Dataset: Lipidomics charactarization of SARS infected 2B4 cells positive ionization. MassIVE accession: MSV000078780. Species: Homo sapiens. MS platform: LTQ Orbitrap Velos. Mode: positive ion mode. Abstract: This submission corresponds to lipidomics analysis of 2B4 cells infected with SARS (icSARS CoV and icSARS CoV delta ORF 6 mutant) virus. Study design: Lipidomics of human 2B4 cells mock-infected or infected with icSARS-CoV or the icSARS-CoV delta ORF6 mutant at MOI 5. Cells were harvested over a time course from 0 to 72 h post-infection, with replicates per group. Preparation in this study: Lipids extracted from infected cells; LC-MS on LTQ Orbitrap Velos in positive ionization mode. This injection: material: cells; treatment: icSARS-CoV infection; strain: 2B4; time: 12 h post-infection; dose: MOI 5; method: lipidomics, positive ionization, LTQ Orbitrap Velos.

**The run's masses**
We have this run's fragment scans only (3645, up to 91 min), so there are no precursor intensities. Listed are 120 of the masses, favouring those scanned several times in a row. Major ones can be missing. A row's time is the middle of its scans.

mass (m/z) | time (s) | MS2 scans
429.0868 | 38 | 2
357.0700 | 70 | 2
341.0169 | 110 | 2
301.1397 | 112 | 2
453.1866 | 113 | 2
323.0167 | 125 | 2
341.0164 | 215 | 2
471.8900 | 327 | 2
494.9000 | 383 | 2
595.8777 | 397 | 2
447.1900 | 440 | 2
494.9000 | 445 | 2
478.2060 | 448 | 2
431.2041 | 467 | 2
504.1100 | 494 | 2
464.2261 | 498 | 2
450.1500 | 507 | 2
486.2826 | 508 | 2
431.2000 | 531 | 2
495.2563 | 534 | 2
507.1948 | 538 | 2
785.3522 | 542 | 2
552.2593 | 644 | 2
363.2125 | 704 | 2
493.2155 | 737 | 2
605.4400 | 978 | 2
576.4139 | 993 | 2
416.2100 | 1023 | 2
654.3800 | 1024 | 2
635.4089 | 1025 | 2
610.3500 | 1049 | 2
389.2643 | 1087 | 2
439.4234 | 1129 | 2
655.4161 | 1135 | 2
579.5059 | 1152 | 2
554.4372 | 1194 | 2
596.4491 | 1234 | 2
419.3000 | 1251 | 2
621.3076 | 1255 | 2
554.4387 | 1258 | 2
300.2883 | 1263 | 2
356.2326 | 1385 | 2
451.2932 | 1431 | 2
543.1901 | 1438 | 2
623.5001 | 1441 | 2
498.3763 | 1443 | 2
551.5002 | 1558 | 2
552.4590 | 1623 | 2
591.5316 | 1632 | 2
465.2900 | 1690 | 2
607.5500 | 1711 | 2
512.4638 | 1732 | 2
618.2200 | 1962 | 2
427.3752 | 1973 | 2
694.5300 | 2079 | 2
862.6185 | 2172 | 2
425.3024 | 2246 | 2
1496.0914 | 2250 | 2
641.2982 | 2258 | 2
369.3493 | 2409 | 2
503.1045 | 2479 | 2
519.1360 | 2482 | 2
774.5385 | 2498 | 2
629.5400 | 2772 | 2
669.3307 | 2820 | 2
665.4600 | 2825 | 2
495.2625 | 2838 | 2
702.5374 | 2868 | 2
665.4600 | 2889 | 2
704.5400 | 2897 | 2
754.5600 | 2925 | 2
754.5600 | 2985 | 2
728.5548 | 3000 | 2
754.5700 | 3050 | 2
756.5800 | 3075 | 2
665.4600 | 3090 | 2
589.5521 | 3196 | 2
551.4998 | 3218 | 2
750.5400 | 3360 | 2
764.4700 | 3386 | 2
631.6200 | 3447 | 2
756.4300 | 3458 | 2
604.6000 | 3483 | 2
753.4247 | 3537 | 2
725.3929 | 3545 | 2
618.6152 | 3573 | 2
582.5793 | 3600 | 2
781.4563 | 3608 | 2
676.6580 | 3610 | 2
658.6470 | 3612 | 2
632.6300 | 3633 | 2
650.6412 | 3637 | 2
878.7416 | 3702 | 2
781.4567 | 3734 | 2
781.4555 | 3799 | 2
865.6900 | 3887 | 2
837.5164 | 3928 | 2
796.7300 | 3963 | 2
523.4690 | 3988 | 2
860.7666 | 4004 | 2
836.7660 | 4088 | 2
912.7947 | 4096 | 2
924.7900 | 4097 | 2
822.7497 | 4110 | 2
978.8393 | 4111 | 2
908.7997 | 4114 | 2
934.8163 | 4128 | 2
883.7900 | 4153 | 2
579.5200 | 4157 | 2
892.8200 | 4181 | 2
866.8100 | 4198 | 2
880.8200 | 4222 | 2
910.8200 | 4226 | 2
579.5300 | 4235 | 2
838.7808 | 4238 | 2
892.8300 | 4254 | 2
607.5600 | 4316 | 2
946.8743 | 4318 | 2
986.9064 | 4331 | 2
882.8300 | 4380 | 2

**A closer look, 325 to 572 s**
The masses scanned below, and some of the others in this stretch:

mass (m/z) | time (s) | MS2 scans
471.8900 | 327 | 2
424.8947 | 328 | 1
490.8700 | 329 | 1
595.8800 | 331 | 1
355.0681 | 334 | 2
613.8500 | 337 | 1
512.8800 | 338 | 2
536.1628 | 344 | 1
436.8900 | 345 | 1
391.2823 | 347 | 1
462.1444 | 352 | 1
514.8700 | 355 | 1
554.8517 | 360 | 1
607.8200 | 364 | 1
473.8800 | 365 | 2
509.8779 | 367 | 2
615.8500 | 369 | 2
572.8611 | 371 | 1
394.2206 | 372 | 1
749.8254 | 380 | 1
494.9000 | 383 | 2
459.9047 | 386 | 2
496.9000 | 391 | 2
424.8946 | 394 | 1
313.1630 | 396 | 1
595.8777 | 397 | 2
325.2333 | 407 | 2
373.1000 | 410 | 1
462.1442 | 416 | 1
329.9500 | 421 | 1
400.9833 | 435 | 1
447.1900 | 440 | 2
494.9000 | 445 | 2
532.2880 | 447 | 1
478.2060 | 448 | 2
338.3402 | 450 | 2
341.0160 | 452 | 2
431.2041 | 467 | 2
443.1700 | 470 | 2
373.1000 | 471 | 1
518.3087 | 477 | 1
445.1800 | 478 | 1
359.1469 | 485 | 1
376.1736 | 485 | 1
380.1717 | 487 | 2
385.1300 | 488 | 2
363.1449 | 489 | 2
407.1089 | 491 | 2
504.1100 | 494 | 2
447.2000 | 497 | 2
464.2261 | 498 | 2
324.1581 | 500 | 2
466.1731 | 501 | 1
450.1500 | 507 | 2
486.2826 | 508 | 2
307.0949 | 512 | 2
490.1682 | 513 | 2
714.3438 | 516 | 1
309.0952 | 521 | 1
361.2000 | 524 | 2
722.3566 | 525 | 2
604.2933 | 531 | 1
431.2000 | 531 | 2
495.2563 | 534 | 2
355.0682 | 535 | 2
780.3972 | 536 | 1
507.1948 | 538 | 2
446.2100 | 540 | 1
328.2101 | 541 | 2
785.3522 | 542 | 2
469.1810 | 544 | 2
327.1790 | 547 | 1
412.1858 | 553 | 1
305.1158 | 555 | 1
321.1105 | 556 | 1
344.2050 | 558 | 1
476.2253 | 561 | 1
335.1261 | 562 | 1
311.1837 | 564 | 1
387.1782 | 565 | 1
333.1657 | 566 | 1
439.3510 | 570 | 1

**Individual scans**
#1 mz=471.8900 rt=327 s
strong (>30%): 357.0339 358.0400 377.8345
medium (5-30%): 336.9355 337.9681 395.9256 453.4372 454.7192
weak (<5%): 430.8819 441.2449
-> Reads as inorganic or metal-containing ion. This scan alone may not settle the call.

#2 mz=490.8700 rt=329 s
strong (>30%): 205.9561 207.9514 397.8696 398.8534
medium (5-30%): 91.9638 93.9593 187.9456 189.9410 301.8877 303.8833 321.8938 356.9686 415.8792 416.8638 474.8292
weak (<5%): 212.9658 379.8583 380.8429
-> Reads as inorganic or metal-containing ion.

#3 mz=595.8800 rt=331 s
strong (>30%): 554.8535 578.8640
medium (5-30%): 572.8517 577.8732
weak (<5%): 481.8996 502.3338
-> Reads as inorganic or metal-containing ion.

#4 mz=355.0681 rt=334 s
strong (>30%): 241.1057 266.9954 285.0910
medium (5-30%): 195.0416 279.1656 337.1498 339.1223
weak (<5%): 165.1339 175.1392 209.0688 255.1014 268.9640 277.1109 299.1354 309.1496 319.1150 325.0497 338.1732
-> Reads as siloxane background ion. This scan alone may not settle the call.

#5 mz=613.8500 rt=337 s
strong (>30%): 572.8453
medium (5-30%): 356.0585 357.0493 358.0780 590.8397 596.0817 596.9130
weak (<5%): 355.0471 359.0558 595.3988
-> Reads as inorganic or metal-containing ion. This scan alone may not settle the call.

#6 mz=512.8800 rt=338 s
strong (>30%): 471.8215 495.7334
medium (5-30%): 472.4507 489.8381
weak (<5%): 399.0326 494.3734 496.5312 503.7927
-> Reads as inorganic or metal-containing ion.

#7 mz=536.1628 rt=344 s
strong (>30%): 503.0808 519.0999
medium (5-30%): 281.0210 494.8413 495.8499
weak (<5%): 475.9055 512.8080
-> Reads as siloxane background ion. This scan alone may not settle the call.

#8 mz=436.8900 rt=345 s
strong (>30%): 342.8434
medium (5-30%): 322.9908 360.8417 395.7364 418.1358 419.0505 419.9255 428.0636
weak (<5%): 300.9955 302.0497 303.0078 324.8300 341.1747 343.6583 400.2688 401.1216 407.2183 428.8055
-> Reads as inorganic or metal-containing ion. This scan alone may not settle the call.

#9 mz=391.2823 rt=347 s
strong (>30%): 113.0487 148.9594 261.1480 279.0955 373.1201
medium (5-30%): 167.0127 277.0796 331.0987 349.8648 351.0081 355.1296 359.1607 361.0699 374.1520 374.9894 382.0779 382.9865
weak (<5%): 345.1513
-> Best ion formula, uncertain: C24H39O4+. Some main peaks are unassigned, so the spectrum may be mixed.

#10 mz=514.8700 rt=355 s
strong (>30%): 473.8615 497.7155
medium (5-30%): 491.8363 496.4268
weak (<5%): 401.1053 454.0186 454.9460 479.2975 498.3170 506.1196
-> Reads as inorganic or metal-containing ion.

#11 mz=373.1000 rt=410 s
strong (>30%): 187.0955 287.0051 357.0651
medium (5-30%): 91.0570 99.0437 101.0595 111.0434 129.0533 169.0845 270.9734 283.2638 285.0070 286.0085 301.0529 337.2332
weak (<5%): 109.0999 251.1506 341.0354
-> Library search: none. No formula scored well. Small ions: 111.0434 C6H7O2+, 101.0595 C5H9O2+, 99.0437 C5H7O2+.

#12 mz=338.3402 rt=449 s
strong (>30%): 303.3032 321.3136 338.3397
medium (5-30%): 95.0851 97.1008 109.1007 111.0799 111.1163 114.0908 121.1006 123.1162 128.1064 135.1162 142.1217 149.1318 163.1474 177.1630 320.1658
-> C22H44NO+; most likely C22H43NO as [M+H]+. No structure assigned. Likely class: Fatty Acyls.
Annotated peaks: m/z 95.0851 C7H11+; m/z 97.1008 C7H13+; m/z 109.1007 C8H13+; m/z 111.0799 C7H11O+; m/z 111.1163 C8H15+; m/z 114.0908 C6H12NO+; m/z 121.1006 C9H13+; m/z 123.1162 C9H15+; m/z 128.1064 C7H14NO+; m/z 135.1162 C10H15+; m/z 142.1217 C8H16NO+; m/z 149.1318 C11H17+; m/z 163.1474 C12H19+; m/z 177.1630 C13H21+; m/z 303.3032 C22H39+ loss of H2O + NH3; m/z 321.3136 C22H41O+ loss of NH3; m/z 338.3397 precursor

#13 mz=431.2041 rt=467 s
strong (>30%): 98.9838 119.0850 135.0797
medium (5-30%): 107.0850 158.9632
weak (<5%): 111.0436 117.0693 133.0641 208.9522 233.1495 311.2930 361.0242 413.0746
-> Composition C24H31O7+; not identified further.
Annotated peaks: m/z 107.0850 C8H11+; m/z 117.0693 C9H9+; m/z 119.0850 C9H11+; m/z 133.0641 C9H9O+; m/z 135.0797 C9H11O+

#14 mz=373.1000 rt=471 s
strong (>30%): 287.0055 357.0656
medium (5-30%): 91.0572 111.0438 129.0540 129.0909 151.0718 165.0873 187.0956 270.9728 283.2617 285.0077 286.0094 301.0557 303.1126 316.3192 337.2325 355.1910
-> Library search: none. No formula scored well. Small ions: 129.0909 C7H13O2+, 129.0540 C6H9O3+, 111.0438 C6H7O2+.

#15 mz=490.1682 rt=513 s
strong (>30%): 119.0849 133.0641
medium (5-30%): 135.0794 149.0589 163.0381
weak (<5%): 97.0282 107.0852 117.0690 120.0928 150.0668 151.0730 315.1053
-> Formula only (level 4): ion C24H28NO10+; adduct uncertain.
Annotated peaks: m/z 119.0849 C9H11+; m/z 133.0641 C9H9O+; m/z 135.0794 C9H11O+; m/z 149.0589 C9H9O2+; m/z 163.0381 C9H7O3+

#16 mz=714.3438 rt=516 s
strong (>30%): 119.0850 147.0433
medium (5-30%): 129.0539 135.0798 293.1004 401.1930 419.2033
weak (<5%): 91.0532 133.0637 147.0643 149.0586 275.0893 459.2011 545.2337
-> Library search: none. Tentative formulas, best first: C38H52NO12+, score 0.32; C36H53NNaO12+, score 0.10. Small ions: 135.0798 C9H11O+, 129.0539 C6H9O3+, 119.0850 C9H11+.

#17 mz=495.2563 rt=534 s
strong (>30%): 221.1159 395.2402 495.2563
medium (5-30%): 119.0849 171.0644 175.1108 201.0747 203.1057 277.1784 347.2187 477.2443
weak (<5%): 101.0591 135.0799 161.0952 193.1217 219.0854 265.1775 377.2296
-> Formula only (level 4): ion C26H39O9+; adduct uncertain.
Annotated peaks: m/z 119.0849 C9H11+; m/z 171.0644 C8H11O4+; m/z 175.1108 C12H15O+; m/z 201.0747 C9H13O5+; m/z 203.1057 C13H15O2+; m/z 219.0854 C9H15O6+; m/z 221.1159 C13H17O3+; m/z 277.1784 C17H25O3+; m/z 347.2187 C21H31O4+; m/z 377.2296 C22H33O5+; m/z 395.2402 C22H35O6+; m/z 477.2443 C26H37O8+ loss of H2O; m/z 495.2563 precursor

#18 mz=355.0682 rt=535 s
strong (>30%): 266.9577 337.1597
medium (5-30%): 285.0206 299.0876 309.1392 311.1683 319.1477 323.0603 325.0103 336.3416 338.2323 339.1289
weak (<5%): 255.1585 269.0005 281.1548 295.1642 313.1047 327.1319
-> Best ion formula, uncertain: C8H19O15+. May be an in-source fragment. Some main peaks are unassigned, so the spectrum may be mixed.

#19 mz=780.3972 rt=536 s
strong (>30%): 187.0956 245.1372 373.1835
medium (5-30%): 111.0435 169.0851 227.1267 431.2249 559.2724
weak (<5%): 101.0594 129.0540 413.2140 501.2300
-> C36H62NO17+; most likely C36H58O17 as [M+NH4]+. No structure assigned.
Annotated peaks: m/z 111.0435 C6H7O2+; m/z 169.0851 C9H13O3+; m/z 187.0956 C9H15O4+; m/z 227.1267 C12H19O4+; m/z 245.1372 C12H21O5+; m/z 373.1835 C18H29O8+; m/z 431.2249 C21H35O9+; m/z 559.2724 C27H43O12+

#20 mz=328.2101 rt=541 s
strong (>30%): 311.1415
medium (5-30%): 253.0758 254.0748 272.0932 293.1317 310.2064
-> Best ion formula, uncertain: C17H30NO5+. This scan alone may not settle the call. Some main peaks are unassigned, so the spectrum may be mixed.

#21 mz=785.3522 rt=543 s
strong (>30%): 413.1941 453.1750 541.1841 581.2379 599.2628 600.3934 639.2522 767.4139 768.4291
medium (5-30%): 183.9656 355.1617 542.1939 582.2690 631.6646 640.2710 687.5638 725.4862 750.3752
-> Composition C36H58NaO17+; not identified further. This scan alone may not settle the call.

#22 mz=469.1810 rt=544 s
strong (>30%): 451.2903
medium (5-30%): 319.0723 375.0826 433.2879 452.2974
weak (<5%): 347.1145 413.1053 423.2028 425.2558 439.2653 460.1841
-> Best ion formula, uncertain: C24H30NaO8+. This scan alone may not settle the call. Some main peaks are unassigned, so the spectrum may be mixed.

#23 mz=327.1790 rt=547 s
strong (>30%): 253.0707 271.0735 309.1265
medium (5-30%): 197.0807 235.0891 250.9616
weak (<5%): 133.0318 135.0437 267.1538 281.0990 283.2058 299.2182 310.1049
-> Best ion formula, uncertain: C17H27O6+. This scan alone may not settle the call. Some main peaks are unassigned, so the spectrum may be mixed.

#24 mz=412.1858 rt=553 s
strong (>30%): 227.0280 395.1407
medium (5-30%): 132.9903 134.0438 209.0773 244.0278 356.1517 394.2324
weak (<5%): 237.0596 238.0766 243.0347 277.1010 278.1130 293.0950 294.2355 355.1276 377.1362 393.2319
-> Best ion formula, uncertain: C21H31ClNO5+. This scan alone may not settle the call. Some main peaks are unassigned, so the spectrum may be mixed.

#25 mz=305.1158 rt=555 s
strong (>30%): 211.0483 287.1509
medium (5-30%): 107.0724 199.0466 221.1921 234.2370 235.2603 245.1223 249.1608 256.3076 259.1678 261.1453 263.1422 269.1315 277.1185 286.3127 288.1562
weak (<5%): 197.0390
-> Best ion formula, uncertain: C20H17O3+. This scan alone may not settle the call. Some main peaks are unassigned, so the spectrum may be mixed.

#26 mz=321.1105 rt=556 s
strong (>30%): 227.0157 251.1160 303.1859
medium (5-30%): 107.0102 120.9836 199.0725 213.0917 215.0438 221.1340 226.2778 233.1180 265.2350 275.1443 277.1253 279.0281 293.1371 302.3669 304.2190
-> Composition C20H17O4+; not identified further. This scan alone may not settle the call. Some main peaks are unassigned, so the spectrum may be mixed.

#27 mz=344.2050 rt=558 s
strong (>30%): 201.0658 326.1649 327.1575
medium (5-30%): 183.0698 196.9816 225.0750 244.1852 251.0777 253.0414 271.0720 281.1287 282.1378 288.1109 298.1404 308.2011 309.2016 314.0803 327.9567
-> Best ion formula, uncertain: C17H30NO6+. This scan alone may not settle the call. Some main peaks are unassigned, so the spectrum may be mixed.

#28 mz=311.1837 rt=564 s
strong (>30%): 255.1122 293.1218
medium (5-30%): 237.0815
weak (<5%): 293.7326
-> Best ion formula, uncertain: C17H27O5+. This scan alone may not settle the call. Some main peaks are unassigned, so the spectrum may be mixed.

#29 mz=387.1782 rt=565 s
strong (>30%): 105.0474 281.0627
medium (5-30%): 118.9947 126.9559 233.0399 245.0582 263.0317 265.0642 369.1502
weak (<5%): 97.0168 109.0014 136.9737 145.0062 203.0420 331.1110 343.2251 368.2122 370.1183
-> Best ion formula, uncertain: C22H27O6+. This scan alone may not settle the call. Some main peaks are unassigned, so the spectrum may be mixed.

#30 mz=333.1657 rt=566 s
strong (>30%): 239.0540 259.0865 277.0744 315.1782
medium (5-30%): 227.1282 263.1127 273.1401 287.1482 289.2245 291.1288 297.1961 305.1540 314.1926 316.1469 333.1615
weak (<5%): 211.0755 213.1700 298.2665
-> Best ion formula, uncertain: C17H26NaO5+. This scan alone may not settle the call. Some main peaks are unassigned, so the spectrum may be mixed.

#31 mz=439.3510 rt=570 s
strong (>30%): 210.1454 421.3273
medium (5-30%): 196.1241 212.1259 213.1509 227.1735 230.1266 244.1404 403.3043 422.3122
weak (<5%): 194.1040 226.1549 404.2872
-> Composition C25H47N2O4+; not identified further. This scan alone may not settle the call. Some main peaks are unassigned, so the spectrum may be mixed.

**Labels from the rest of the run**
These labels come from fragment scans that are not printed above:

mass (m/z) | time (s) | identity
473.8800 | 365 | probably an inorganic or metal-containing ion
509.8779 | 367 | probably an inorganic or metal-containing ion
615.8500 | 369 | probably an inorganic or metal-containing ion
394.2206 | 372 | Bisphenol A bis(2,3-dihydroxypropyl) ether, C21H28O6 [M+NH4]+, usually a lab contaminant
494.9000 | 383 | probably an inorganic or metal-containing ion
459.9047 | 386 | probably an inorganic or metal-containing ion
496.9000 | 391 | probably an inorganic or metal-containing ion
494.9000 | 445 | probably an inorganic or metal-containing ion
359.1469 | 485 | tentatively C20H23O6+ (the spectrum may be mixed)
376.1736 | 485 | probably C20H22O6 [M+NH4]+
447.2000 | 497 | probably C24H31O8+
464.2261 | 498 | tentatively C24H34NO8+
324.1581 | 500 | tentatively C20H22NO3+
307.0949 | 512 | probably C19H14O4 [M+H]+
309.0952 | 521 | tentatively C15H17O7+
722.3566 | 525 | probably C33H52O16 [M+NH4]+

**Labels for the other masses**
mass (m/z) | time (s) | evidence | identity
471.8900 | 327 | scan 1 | probably an inorganic or metal-containing ion
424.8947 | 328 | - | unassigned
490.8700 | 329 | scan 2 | probably an inorganic or metal-containing ion
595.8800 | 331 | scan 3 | probably an inorganic or metal-containing ion
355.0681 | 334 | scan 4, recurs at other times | probably a siloxane background ion (perhaps background, or a peak's tail)
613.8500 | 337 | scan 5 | probably an inorganic or metal-containing ion
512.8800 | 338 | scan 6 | probably an inorganic or metal-containing ion
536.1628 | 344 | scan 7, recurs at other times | probably a siloxane background ion (perhaps background, or a peak's tail)
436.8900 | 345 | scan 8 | probably an inorganic or metal-containing ion
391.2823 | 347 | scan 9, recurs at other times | tentatively C24H39O4+ (the spectrum may be mixed) (perhaps background, or a peak's tail)
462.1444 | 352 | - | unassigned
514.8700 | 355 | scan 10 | probably an inorganic or metal-containing ion
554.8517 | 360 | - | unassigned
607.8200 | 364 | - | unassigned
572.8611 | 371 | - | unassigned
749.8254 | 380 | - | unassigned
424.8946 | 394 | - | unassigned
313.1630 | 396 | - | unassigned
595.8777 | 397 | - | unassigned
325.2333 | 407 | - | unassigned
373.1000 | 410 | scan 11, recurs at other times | unassigned (perhaps background, or a peak's tail)
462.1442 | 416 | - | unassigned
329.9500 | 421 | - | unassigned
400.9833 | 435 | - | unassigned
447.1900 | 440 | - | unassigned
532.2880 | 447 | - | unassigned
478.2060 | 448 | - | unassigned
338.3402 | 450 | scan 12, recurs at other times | probably C22H43NO [M+H]+ (perhaps background, or a peak's tail)
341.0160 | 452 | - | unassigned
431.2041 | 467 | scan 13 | C24H31O7+
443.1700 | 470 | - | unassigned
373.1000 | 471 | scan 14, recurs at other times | unassigned (perhaps background, or a peak's tail)
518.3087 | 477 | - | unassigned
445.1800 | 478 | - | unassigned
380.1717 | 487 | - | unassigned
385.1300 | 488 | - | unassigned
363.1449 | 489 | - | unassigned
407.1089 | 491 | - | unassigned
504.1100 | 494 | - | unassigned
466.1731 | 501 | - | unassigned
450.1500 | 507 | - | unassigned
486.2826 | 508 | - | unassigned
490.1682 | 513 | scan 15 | C24H28NO10+
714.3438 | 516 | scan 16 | unassigned
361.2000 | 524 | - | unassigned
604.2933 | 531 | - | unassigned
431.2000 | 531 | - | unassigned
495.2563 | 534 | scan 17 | C26H39O9+
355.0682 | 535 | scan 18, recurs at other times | tentatively C8H19O15+ (the spectrum may be mixed) (perhaps background, or a peak's tail)
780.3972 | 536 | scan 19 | probably C36H58O17 [M+NH4]+
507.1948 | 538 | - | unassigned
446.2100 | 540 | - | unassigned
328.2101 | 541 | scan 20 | tentatively C17H30NO5+ (the spectrum may be mixed)
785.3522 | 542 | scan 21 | probably C36H58NaO17+
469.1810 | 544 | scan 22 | tentatively C24H30NaO8+ (the spectrum may be mixed)
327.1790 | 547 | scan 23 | tentatively C17H27O6+ (the spectrum may be mixed)
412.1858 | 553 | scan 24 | tentatively C21H31ClNO5+ (the spectrum may be mixed)
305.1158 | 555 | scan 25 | tentatively C20H17O3+ (the spectrum may be mixed)
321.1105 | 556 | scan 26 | probably C20H17O4+ (the spectrum may be mixed)
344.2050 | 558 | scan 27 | tentatively C17H30NO6+ (the spectrum may be mixed)
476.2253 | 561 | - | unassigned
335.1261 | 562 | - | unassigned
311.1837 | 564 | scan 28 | tentatively C17H27O5+ (the spectrum may be mixed)
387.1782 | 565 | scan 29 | tentatively C22H27O6+ (the spectrum may be mixed)
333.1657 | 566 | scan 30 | tentatively C17H26NaO5+ (the spectrum may be mixed)
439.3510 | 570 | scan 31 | probably C25H47N2O4+ (the spectrum may be mixed)